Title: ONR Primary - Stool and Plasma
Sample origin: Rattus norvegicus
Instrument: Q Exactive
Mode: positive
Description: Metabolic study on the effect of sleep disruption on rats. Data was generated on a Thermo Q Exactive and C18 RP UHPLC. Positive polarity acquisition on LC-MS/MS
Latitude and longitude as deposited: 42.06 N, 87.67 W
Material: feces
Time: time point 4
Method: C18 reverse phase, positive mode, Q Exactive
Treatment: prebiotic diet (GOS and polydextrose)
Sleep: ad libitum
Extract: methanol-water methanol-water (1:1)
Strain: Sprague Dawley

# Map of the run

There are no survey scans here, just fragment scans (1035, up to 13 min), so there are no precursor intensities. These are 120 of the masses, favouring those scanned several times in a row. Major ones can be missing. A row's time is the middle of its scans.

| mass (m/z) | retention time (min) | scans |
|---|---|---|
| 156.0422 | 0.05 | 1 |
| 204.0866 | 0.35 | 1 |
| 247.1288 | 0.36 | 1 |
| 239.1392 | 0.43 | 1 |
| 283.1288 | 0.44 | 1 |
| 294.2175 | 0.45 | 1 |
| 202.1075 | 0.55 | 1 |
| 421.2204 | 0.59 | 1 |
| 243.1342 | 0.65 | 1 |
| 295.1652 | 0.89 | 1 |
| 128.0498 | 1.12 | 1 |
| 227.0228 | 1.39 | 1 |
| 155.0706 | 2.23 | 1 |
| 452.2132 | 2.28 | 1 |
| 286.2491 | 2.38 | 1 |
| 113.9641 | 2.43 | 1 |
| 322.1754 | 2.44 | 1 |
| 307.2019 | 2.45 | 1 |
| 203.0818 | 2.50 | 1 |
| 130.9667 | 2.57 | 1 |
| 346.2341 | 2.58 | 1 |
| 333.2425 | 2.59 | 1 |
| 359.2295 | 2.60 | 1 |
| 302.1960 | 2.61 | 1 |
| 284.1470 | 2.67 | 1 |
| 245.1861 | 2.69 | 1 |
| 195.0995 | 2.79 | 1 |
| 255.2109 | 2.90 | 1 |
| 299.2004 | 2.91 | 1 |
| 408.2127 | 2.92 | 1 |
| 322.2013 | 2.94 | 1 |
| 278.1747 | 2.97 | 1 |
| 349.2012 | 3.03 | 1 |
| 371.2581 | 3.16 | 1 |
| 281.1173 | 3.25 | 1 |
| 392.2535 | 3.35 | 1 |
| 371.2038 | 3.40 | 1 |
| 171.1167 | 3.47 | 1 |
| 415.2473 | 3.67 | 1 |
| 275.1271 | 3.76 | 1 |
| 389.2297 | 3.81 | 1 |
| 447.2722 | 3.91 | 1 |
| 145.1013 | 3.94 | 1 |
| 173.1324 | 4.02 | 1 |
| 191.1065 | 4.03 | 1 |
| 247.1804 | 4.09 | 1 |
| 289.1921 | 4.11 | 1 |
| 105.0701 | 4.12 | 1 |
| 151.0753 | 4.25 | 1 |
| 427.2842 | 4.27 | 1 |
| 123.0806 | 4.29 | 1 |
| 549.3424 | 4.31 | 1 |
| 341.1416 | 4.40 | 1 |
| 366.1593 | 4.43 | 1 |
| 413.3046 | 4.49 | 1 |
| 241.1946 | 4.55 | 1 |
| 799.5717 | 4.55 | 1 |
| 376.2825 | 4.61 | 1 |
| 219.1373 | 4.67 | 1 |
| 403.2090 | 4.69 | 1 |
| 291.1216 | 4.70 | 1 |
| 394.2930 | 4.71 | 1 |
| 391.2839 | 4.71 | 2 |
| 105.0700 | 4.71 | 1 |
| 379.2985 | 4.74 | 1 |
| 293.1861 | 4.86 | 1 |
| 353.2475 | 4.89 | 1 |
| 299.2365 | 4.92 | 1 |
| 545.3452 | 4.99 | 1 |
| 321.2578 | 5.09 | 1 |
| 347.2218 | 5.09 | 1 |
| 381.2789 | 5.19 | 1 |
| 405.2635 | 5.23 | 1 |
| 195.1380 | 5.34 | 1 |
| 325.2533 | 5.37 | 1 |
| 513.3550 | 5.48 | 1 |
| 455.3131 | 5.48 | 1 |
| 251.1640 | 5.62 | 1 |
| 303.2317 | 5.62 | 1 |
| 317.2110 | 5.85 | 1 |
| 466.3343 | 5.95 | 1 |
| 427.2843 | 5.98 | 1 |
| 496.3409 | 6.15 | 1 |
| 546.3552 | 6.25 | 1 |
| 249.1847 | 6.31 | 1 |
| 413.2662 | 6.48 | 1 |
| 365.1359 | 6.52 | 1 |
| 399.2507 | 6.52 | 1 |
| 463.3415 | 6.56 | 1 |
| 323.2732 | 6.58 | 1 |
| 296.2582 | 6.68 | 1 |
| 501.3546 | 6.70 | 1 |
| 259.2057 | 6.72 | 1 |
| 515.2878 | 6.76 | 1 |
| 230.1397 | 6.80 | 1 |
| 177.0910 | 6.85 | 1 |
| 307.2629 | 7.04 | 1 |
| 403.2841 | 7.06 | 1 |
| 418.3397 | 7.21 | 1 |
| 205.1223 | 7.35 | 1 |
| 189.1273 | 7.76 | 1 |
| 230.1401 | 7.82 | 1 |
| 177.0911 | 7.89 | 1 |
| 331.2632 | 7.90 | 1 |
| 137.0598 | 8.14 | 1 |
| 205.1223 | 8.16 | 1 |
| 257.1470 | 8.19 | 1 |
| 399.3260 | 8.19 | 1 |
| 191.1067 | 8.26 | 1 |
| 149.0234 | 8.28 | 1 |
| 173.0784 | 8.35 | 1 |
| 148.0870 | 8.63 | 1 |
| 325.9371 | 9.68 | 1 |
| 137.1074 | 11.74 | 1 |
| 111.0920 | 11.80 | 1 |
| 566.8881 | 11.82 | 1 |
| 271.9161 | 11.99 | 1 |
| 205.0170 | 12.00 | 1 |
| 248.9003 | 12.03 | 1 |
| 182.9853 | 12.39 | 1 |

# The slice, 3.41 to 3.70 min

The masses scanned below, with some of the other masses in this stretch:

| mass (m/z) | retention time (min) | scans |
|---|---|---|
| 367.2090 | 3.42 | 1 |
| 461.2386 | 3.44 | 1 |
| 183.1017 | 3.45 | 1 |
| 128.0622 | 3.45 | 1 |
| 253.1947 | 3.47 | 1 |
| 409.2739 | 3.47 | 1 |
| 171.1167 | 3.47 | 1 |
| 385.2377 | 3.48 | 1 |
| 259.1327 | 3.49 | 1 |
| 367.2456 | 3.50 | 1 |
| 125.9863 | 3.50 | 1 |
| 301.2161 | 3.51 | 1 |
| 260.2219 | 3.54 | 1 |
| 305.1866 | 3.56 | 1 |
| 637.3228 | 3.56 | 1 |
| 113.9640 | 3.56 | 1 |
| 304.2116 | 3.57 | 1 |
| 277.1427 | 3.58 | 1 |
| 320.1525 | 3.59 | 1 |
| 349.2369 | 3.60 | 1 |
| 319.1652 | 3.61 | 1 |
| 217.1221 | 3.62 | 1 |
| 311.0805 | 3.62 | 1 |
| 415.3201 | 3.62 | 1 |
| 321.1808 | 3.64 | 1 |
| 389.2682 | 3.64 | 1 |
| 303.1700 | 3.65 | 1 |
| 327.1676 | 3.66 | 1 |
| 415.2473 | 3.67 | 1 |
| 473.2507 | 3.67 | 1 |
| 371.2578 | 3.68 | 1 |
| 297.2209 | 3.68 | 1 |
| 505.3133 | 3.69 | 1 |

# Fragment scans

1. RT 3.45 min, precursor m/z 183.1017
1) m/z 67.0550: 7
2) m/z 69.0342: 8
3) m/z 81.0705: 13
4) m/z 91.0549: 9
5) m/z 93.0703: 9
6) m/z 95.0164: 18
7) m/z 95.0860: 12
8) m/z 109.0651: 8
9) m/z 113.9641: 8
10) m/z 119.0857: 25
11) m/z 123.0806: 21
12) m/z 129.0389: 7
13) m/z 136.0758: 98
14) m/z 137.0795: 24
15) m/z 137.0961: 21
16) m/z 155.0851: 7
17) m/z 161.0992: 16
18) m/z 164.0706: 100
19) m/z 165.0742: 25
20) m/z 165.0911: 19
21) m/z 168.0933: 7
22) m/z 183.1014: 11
Ion formula probably C10H15O3+. Some main peaks are unassigned, so the spectrum may be mixed.

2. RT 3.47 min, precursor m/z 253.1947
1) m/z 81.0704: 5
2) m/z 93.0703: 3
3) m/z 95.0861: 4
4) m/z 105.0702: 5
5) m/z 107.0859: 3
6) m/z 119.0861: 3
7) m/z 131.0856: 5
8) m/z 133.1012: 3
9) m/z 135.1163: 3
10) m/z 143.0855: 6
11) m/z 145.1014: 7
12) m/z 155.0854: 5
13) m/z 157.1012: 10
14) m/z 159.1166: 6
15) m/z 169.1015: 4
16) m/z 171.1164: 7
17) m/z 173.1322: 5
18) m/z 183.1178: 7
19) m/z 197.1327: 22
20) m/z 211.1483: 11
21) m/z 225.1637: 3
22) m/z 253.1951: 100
Ion formula C19H25+; adduct and structure open. (p = 1.00).
Peak formulas, by exact mass: 81.0704 = C6H9+ (C13H16 lost); 93.0703 = C7H9+ (C12H16 lost); 95.0861 = C7H11+ (C12H14 lost); 105.0702 = C8H9+ (C11H16 lost); 107.0859 = C8H11+ (C11H14 lost); 119.0861 = C9H11+ (C10H14 lost); 131.0856 = C10H11+ (C9H14 lost); 133.1012 = C10H13+ (C9H12 lost); 135.1163 = C10H15+ (C9H10 lost); 143.0855 = C11H11+ (C8H14 lost); 145.1014 = C11H13+ (C8H12 lost); 155.0854 = C12H11+ (C7H14 lost); 157.1012 = C12H13+ (C7H12 lost); 159.1166 = C12H15+ (C7H10 lost); 169.1015 = C13H13+ (C6H12 lost); 171.1164 = C13H15+ (C6H10 lost); 173.1322 = C13H17+ (C6H8 lost); 183.1178 = C14H15+ (C5H10 lost); 197.1327 = C15H17+ (C4H8 lost); 211.1483 = C16H19+ (C3H6 lost); 225.1637 = C17H21+ (C2H4 lost); 253.1951 = C19H25+ precursor

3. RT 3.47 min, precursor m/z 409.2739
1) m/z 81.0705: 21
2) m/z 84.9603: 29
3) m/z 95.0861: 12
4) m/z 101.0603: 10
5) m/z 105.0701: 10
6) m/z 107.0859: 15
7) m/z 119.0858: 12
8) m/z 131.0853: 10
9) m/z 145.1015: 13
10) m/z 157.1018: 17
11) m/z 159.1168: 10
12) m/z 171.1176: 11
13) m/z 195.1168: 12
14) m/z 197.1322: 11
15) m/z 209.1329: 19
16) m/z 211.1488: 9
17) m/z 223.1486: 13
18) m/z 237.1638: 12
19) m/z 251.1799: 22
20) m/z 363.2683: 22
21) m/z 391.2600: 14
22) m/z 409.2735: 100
Neutral losses: CH2O2 to 363.2683. By mass alone: 171.1176 C13H15+, 159.1168 C12H15+, 157.1018 C12H13+, 145.1015 C11H13+, 131.0853 C10H11+, 119.0858 C9H11+, 107.0859 C8H11+, 105.0701 C8H9+, 101.0603 C5H9O2+, 95.0861 C7H11+, 81.0705 C6H9+. No formula scored well. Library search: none.

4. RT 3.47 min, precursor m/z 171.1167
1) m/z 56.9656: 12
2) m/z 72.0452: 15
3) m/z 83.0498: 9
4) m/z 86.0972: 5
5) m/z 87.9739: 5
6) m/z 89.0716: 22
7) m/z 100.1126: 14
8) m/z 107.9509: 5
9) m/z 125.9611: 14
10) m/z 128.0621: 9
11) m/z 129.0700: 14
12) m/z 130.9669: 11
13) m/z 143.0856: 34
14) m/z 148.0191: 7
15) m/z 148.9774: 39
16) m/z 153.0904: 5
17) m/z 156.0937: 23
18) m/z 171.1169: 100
Neutral losses: C2H4 to 143.0856, C3H6 to 129.0700. By mass alone: 143.0856 C11H11+, 129.0700 C10H9+. No formula scored well. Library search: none.

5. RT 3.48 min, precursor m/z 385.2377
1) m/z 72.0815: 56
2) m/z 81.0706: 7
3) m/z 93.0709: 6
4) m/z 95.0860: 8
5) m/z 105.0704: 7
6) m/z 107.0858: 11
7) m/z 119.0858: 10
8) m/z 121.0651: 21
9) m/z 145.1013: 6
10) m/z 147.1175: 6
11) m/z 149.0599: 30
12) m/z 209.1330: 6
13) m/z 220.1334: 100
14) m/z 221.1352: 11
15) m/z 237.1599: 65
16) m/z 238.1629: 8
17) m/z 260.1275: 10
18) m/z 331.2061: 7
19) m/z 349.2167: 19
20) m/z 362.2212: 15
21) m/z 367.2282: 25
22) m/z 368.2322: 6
Ion formula C24H33O4+; adduct and structure open. This scan alone may not settle the call. Some main peaks are unassigned, so the spectrum may be mixed.

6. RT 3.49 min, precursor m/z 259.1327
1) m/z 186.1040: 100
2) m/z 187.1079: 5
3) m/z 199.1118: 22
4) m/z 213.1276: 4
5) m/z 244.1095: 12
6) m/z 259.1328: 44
Ion formula C16H19O3+; adduct and structure open. (p = 0.99).
Peak formulas, by exact mass: 186.1040 = C13H14O+•; 199.1118 = C14H15O+ (C2H4O2 lost); 244.1095 = C15H16O3+•; 259.1328 = C16H19O3+ precursor

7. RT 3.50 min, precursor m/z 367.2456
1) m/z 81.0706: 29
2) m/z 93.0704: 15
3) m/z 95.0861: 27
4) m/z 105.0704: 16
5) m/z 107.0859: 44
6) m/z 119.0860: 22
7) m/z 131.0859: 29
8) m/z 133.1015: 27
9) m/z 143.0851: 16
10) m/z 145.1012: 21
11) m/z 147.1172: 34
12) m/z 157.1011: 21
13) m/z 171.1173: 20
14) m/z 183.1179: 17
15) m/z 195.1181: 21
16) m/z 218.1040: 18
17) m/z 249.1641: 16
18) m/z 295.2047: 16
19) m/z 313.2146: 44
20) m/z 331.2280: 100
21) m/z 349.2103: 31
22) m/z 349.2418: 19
C21H35O5+; most likely C21H34O5 as [M+H]+. No structure assigned. (p = 0.91).
Peak formulas, by exact mass: 81.0706 = C6H9+; 93.0704 = C7H9+; 95.0861 = C7H11+; 105.0704 = C8H9+; 107.0859 = C8H11+; 119.0860 = C9H11+; 131.0859 = C10H11+; 133.1015 = C10H13+; 143.0851 = C11H11+; 145.1012 = C11H13+; 147.1172 = C11H15+; 157.1011 = C12H13+; 171.1173 = C13H15+; 183.1179 = C14H15+; 195.1181 = C15H15+; 249.1641 = C19H21+; 331.2280 = C21H31O3+ (2 H2O lost)
Chance of each structure for C21H34O5 [M+H]+: Cortolone, CC12CCC(O)CC1CCC1C2C(=O)CC2(C)C1CCC2(O)C(O)CO: 0.18; CC12CC(=O)C3C(CCC4C(O)C(O)CCC43C)C1CCC2C(O)CO (in silico): 0.03; not listed: 0.79

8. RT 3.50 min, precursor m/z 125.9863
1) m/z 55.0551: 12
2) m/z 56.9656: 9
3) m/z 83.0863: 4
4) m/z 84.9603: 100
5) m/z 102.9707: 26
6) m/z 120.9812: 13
Reads as calcium adduct ion (CaC3H4NO2+). (p = 0.65)

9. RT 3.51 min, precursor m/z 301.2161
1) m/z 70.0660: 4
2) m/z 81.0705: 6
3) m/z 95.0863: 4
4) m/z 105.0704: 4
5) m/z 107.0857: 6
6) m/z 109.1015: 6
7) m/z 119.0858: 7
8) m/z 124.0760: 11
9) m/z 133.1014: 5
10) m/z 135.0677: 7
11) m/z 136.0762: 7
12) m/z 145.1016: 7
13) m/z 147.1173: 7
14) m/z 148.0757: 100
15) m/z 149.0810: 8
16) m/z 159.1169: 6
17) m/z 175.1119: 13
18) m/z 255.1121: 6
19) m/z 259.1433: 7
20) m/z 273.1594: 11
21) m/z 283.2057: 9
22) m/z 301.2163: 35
Ion formula C20H29O2+; adduct and structure open. Some main peaks are unassigned, so the spectrum may be mixed.

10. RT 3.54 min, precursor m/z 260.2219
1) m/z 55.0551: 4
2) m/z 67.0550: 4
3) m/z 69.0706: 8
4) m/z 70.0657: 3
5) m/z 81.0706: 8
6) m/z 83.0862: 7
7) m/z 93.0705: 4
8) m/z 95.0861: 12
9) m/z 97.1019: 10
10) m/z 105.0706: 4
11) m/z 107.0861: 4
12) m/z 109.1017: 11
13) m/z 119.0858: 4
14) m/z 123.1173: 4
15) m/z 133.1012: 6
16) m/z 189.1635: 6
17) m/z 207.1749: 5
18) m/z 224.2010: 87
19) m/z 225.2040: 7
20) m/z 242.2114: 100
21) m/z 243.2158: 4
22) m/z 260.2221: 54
C14H30NO3+; most likely C14H29NO3 as [M+H]+. No structure assigned. (p = 0.99).
Peak formulas, by exact mass: 55.0551 = C4H7+; 67.0550 = C5H7+; 69.0706 = C5H9+ (C9H21NO3 lost); 81.0706 = C6H9+; 83.0862 = C6H11+ (C8H19NO3 lost); 95.0861 = C7H11+; 97.1019 = C7H13+ (C7H17NO3 lost); 109.1017 = C8H13+; 119.0858 = C9H11+; 123.1173 = C9H15+; 133.1012 = C10H13+; 189.1635 = C14H21+; 207.1749 = C14H23O+ (2 H2O + NH3 lost); 224.2010 = C14H26NO+ (2 H2O lost); 242.2114 = C14H28NO2+ (H2O lost); 260.2221 = C14H30NO3+ precursor

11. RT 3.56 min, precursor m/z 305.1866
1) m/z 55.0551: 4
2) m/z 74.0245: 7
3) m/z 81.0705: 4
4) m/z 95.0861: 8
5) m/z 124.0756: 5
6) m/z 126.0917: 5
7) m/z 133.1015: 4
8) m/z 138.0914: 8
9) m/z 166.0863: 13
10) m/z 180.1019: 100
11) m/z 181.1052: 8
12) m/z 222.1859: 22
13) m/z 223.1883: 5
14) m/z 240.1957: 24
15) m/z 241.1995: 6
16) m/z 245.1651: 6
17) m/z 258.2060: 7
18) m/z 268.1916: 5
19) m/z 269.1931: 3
Ion formula C17H25N2O3+; adduct and structure open. This scan alone may not settle the call. (p = 0.94).
Peak formulas, by exact mass: 74.0245 = C2H4NO2+; 81.0705 = C6H9+; 95.0861 = C7H11+; 124.0756 = C7H10NO+ (C10H15NO2 lost); 126.0917 = C7H12NO+ (C10H13NO2 lost); 138.0914 = C8H12NO+ (C9H13NO2 lost); 166.0863 = C9H12NO2+ (C8H13NO lost); 180.1019 = C10H14NO2+ (C7H11NO lost); 222.1859 = C14H24NO+ (C3HNO2 lost); 245.1651 = C15H21N2O+ (C2H4O2 lost)

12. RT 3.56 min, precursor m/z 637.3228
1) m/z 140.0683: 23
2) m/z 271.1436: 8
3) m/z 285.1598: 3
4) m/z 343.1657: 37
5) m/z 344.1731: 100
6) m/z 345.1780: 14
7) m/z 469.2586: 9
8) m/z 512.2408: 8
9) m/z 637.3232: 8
C34H45N4O8+; most likely C17H22N2O4 as [2M+H]+. No structure assigned. Another ion of the same compound would help confirm this. (p = 0.70).
Peak formulas, by exact mass: 271.1436 = C16H19N2O2+; 343.1657 = C19H23N2O4+; 344.1731 = C19H24N2O4+•; 469.2586 = C28H37O6+ (C6H8N4O2 lost); 512.2408 = C27H34N3O7+ (C7H11NO lost); 637.3232 = C34H45N4O8+ precursor

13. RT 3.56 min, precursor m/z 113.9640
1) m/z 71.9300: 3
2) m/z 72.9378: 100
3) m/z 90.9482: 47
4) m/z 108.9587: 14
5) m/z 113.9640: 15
Reads as iron adduct ion (FeC2H4NO+). (p = 0.97)

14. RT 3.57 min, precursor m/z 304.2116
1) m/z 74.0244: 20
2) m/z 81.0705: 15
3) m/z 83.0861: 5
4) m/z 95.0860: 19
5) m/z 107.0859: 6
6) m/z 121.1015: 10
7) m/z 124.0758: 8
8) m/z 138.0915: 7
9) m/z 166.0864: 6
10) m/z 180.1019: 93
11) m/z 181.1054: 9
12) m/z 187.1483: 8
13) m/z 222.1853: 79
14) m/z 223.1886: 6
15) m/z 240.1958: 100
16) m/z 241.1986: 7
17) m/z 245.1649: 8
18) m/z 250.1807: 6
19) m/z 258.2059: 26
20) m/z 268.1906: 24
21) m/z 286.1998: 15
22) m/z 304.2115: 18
C15H30NO5+; most likely C15H29NO5 as [M+H]+. No structure assigned. (p = 0.97).
Peak formulas, by exact mass: 74.0244 = C2H4NO2+; 81.0705 = C6H9+; 83.0861 = C6H11+; 95.0860 = C7H11+; 107.0859 = C8H11+; 121.1015 = C9H13+; 124.0758 = C7H10NO+; 138.0915 = C8H12NO+; 166.0864 = C9H12NO2+; 187.1483 = C14H19+; 222.1853 = C14H24NO+; 240.1958 = C14H26NO2+ (CH2O2 + H2O lost); 250.1807 = C15H24NO2+ (3 H2O lost); 258.2059 = C14H28NO3+ (CH2O2 lost); 268.1906 = C15H26NO3+ (2 H2O lost); 304.2115 = C15H30NO5+ precursor

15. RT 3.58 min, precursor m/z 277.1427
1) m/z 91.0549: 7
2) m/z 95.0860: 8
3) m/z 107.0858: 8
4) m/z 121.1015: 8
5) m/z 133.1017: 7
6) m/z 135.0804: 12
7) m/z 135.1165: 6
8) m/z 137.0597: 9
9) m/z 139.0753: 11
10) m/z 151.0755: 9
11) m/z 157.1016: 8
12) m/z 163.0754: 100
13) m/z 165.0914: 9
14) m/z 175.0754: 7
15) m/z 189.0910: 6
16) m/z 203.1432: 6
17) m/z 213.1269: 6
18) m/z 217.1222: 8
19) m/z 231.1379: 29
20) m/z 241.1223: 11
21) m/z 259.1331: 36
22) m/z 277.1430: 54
C16H21O4+; most likely C16H20O4 as [M+H]+. No structure assigned. (p = 0.72).
Peak formulas, by exact mass: 91.0549 = C7H7+ (C9H14O4 lost); 95.0860 = C7H11+ (C9H10O4 lost); 107.0858 = C8H11+ (C8H10O4 lost); 121.1015 = C9H13+ (C7H8O4 lost); 133.1017 = C10H13+ (C6H8O4 lost); 135.0804 = C9H11O+ (C7H10O3 lost); 135.1165 = C10H15+ (C6H6O4 lost); 137.0597 = C8H9O2+ (C8H12O2 lost); 139.0753 = C8H11O2+ (C8H10O2 lost); 151.0755 = C9H11O2+ (C7H10O2 lost); 157.1016 = C12H13+ (C4H8O4 lost); 163.0754 = C10H11O2+ (C6H10O2 lost); 165.0914 = C10H13O2+ (C6H8O2 lost); 175.0754 = C11H11O2+ (C5H10O2 lost); 189.0910 = C12H13O2+ (C4H8O2 lost); 203.1432 = C14H19O+ (C2H2O3 lost); 217.1222 = C14H17O2+ (C2H4O2 lost); 231.1379 = C15H19O2+ (CH2O2 lost); 241.1223 = C16H17O2+ (2 H2O lost); 259.1331 = C16H19O3+ (H2O lost); 277.1430 = C16H21O4+ precursor
Chance of each structure: CC(=CCC1=C(C)C(=O)C(C)=C(C)C1=O)CCC(=O)O as [M+H]+: 0.32; CC1=C(C)C(=O)C(CCC2(C)CCC(=O)O2)=C(C)C1=O as [M+H]+: 0.14; Tocopheronic acid, CC1=C(C)C(=O)C(CCC(C)(O)CCC(=O)O)=C(C)C1=O as [M+H-H2O]+: 0.07; not listed: 0.47

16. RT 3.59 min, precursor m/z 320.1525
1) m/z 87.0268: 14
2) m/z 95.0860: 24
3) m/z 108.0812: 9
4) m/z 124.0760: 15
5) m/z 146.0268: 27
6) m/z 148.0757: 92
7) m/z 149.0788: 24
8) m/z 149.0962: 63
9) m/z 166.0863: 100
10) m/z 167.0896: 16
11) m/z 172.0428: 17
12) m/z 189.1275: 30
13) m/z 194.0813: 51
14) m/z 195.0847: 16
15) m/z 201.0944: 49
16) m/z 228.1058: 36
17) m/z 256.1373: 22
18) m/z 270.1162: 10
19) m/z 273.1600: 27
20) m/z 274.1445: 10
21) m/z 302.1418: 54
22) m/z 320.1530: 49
Ion formula probably C14H26NO5S+. (p = 0.50).
Peak formulas, by exact mass: 87.0268 = C4H7S+; 95.0860 = C7H11+; 108.0812 = C7H10N+; 124.0760 = C7H10NO+ (C7H16O4S lost); 146.0268 = C5H8NO2S+ (C9H18O3 lost); 148.0757 = C9H10NO+; 149.0962 = C10H13O+; 166.0863 = C9H12NO2+; 172.0428 = C7H10NO2S+ (C7H16O3 lost); 189.1275 = C13H17O+; 201.0944 = C10H17O2S+ (C4H9NO3 lost); 228.1058 = C11H18NO2S+ (C3H8O3 lost); 256.1373 = C13H22NO2S+ (CH2O2 + H2O lost); 270.1162 = C13H20NO3S+; 302.1418 = C14H24NO4S+ (H2O lost); 320.1530 = C14H26NO5S+ precursor

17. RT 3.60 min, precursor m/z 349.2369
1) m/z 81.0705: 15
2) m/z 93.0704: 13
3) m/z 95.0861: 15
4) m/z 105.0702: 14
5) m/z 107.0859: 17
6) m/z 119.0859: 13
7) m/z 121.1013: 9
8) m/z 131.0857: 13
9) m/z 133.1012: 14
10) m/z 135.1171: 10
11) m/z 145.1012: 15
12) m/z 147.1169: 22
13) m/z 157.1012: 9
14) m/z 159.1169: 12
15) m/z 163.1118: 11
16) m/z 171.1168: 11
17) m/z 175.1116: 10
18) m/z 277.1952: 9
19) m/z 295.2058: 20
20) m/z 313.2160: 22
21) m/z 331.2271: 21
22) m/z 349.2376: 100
Tentatively Alfadolone, CC12CC(=O)C3C(CCC4CC(O)CCC43C)C1CCC2C(=O)CO or a related isomer (C21H32O4, [M+H]+). (p = 0.69).
Peak formulas, by exact mass: 81.0705 = C6H9+; 93.0704 = C7H9+; 95.0861 = C7H11+; 105.0702 = C8H9+; 107.0859 = C8H11+; 119.0859 = C9H11+; 121.1013 = C9H13+; 131.0857 = C10H11+; 133.1012 = C10H13+; 135.1171 = C10H15+; 145.1012 = C11H13+; 147.1169 = C11H15+; 157.1012 = C12H13+ (C9H20O4 lost); 159.1169 = C12H15+ (C9H18O4 lost); 163.1118 = C11H15O+ (C10H18O3 lost); 171.1168 = C13H15+ (C8H18O4 lost); 175.1116 = C12H15O+ (C9H18O3 lost); 277.1952 = C21H25+; 295.2058 = C21H27O+ (3 H2O lost); 313.2160 = C21H29O2+ (2 H2O lost); 331.2271 = C21H31O3+ (H2O lost); 349.2376 = C21H33O4+ precursor
Chance of each structure for C21H32O4 [M+H]+: Alfadolone, CC12CC(=O)C3C(CCC4CC(O)CCC43C)C1CCC2C(=O)CO: 0.30; CC(=O)C1(O)CCC2C3CCC4CC(O)CCC4(C)C3C(=O)CC21C: 0.20; CC(=O)C1CCC2C3CCC4CC(O)C(O)CC4(C)C3C(=O)CC12C: 0.07; not listed: 0.43

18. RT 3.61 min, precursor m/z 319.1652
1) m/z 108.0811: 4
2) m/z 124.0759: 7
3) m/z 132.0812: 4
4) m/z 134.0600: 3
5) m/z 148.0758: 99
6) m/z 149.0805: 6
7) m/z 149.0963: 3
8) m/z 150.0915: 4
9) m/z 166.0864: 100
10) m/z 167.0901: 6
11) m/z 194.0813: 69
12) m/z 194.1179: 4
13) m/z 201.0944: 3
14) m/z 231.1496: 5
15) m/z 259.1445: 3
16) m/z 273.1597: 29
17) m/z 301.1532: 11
C17H23N2O4+; most likely C17H22N2O4 as [M+H]+. No structure assigned. (p = 0.85).
Peak formulas, by exact mass: 124.0759 = C7H10NO+ (C10H13NO3 lost); 148.0758 = C9H10NO+ (C8H13NO3 lost); 150.0915 = C9H12NO+ (C8H11NO3 lost); 166.0864 = C9H12NO2+ (C8H11NO2 lost); 194.0813 = C10H12NO3+ (C7H11NO lost); 231.1496 = C14H19N2O+ (C3H4O3 lost); 273.1597 = C16H21N2O2+ (CH2O2 lost)

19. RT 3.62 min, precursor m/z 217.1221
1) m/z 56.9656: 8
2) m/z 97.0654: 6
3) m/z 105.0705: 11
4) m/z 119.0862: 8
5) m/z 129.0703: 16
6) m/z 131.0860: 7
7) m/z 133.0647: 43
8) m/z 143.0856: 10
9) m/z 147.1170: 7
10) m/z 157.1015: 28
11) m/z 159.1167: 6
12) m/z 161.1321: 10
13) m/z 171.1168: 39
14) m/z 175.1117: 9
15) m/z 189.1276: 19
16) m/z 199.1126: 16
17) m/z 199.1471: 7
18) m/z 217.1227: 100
Ion formula C14H17O2+; adduct and structure open. (p = 1.00).
Peak formulas, by exact mass: 97.0654 = C6H9O+ (C8H8O lost); 105.0705 = C8H9+ (C6H8O2 lost); 119.0862 = C9H11+ (C5H6O2 lost); 129.0703 = C10H9+ (C4H8O2 lost); 131.0860 = C10H11+ (C4H6O2 lost); 133.0647 = C9H9O+ (C5H8O lost); 143.0856 = C11H11+ (C3H6O2 lost); 147.1170 = C11H15+ (C3H2O2 lost); 157.1015 = C12H13+ (C2H4O2 lost); 159.1167 = C12H15+ (C2H2O2 lost); 161.1321 = C12H17+ (C2O2 lost); 171.1168 = C13H15+ (CH2O2 lost); 175.1117 = C12H15O+ (C2H2O lost); 189.1276 = C13H17O+ (CO lost); 199.1126 = C14H15O+ (H2O lost); 217.1227 = C14H17O2+ precursor

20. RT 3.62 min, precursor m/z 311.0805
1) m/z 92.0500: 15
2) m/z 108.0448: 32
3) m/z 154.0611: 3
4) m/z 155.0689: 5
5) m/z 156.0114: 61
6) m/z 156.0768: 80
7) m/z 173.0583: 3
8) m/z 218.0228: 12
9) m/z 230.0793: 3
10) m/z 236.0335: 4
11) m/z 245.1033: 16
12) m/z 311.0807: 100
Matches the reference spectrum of Sulfadimethoxine. Formula C12H14N4O4S, ion [M+H]+, structure COc1cc(NS(=O)(=O)c2ccc(N)cc2)nc(OC)n1. Could also be Sulfadoxine (COc1ncnc(NS(=O)(=O)c2ccc(N)cc2)c1OC).
Peak formulas, by exact mass: 92.0500 = C6H6N+; 108.0448 = C6H6NO+; 154.0611 = C6H8N3O2+ (C6H7NO2S lost); 156.0114 = C6H6NO2S+ (C6H9N3O2 lost); 156.0768 = C6H10N3O2+ (C6H5NO2S lost); 218.0228 = C6H8N3O4S+ (C6H7N lost); 245.1033 = C12H13N4O2+ (H2O2S lost); 311.0807 = C12H15N4O4S+ precursor

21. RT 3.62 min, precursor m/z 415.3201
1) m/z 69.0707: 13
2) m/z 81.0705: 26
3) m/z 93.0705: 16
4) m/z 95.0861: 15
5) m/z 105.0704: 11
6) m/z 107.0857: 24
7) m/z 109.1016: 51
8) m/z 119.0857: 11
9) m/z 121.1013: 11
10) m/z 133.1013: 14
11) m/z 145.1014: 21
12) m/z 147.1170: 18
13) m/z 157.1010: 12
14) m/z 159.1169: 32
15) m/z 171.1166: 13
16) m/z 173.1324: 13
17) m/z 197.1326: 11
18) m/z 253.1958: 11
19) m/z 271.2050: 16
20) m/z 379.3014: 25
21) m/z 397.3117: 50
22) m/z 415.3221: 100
Level 3: related to the [M+H-H2O]+ ion of Ecdysone, CC(C(O)CCC(C)(C)O)C1CCC2(O)C3=CC(=O)C4CC(O)C(O)CC4(C)C3CCC12C, with -O2 (-31.9898 Da). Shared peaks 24, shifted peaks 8. Ion formula C27H43O3+. The scaffold is a hypothesis.
Peak formulas, by exact mass: 69.0707 = C5H9+; 81.0705 = C6H9+; 93.0705 = C7H9+; 95.0861 = C7H11+; 105.0704 = C8H9+; 107.0857 = C8H11+; 109.1016 = C8H13+; 119.0857 = C9H11+; 121.1013 = C9H13+; 133.1013 = C10H13+; 145.1014 = C11H13+; 147.1170 = C11H15+; 157.1010 = C12H13+; 159.1169 = C12H15+; 171.1166 = C13H15+; 173.1324 = C13H17+; 197.1326 = C15H17+; 253.1958 = C19H25+ (C8H18O3 lost); 379.3014 = C27H39O+ (2 H2O lost); 397.3117 = C27H41O2+ (H2O lost); 415.3221 = C27H43O3+ precursor

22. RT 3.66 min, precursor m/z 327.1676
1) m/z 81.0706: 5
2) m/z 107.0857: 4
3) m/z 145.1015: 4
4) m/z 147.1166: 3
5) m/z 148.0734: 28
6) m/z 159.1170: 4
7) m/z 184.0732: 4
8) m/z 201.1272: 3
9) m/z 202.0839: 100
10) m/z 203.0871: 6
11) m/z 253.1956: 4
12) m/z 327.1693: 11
Ion formula probably C17H24N2NaO3+. (p = 0.69).
Peak formulas, by exact mass: 81.0706 = C6H9+; 107.0857 = C8H11+; 148.0734 = C7H11NNaO+ (C10H13NO2 lost); 159.1170 = C12H15+ (C5H9N2NaO3 lost); 202.0839 = C10H13NNaO2+ (C7H11NO lost); 327.1693 = C17H24N2NaO3+ precursor

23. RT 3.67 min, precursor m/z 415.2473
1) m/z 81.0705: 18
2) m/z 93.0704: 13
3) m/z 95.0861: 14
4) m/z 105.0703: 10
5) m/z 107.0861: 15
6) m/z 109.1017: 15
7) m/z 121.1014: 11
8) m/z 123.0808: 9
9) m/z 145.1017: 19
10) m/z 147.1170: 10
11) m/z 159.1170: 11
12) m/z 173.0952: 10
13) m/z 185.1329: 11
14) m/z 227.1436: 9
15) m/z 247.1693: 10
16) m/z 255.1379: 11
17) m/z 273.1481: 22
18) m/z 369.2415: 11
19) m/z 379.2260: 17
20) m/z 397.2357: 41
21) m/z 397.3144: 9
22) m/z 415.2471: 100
Ion formula C25H35O5+; adduct and structure open. (p = 0.98).
Peak formulas, by exact mass: 81.0705 = C6H9+; 93.0704 = C7H9+; 95.0861 = C7H11+; 105.0703 = C8H9+; 107.0861 = C8H11+; 109.1017 = C8H13+; 121.1014 = C9H13+; 123.0808 = C8H11O+; 145.1017 = C11H13+; 147.1170 = C11H15+; 159.1170 = C12H15+; 185.1329 = C14H17+; 227.1436 = C16H19O+ (C9H16O4 lost); 247.1693 = C16H23O2+ (C9H12O3 lost); 255.1379 = C17H19O2+ (C8H16O3 lost); 273.1481 = C17H21O3+ (C8H14O2 lost); 379.2260 = C25H31O3+ (2 H2O lost); 415.2471 = C25H35O5+ precursor

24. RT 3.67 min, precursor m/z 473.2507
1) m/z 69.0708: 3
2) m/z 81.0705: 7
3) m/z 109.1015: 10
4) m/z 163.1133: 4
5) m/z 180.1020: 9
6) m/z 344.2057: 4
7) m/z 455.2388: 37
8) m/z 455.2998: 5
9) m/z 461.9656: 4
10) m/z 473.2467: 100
By mass alone: 109.1015 C8H13+, 81.0705 C6H9+. No formula scored well. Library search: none.

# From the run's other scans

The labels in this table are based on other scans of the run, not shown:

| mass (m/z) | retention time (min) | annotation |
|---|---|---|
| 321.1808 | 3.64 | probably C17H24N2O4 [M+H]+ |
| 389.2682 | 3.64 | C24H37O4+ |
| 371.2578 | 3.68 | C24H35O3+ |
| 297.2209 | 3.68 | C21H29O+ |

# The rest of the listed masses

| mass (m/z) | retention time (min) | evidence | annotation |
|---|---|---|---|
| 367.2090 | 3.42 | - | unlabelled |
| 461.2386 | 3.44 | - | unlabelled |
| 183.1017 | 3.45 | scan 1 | tentatively C10H15O3+ (the spectrum may be mixed) |
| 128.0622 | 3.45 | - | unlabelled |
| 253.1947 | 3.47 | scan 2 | C19H25+ |
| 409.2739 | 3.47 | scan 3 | unlabelled |
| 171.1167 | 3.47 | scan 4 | unlabelled |
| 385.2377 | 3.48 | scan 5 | probably C24H33O4+ (the spectrum may be mixed) |
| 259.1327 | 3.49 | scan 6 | C16H19O3+ |
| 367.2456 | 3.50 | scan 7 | probably C21H34O5 [M+H]+ |
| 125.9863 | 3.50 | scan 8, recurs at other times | probably a calcium adduct ion (perhaps background, or a peak's tail) |
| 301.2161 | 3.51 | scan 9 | probably C20H29O2+ (the spectrum may be mixed) |
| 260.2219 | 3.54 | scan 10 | probably C14H29NO3 [M+H]+ |
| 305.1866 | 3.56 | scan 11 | probably C17H25N2O3+ |
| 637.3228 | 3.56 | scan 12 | probably C17H22N2O4 [2M+H]+ |
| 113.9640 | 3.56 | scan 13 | probably an iron adduct ion |
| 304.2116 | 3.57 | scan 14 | probably C15H29NO5 [M+H]+ |
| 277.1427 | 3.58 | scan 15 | probably C16H20O4 [M+H]+ |
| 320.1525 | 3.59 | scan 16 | tentatively C14H26NO5S+ |
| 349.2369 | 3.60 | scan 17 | tentatively Alfadolone or an isomer, C21H32O4 [M+H]+ |
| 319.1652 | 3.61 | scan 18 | probably C17H22N2O4 [M+H]+ |
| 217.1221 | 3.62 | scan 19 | C14H17O2+ |
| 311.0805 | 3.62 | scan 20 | putatively Sulfadimethoxine or an isomer, C12H14N4O4S [M+H]+, often an added standard |
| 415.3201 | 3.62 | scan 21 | C27H43O3+ |
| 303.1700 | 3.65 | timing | probably [M+H-H2O]+ of the molecule that gives 321.1808 (C17H24N2O4) |
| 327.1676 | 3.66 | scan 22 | tentatively C17H24N2NaO3+ |
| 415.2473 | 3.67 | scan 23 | C25H35O5+ |
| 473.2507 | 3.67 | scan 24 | unlabelled |
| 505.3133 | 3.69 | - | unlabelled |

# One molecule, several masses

- At 3.64 min, 2 masses probably come from one molecule, C17H24N2O4: 321.1808 [M+H]+ and 303.1700 [M+H-H2O]+.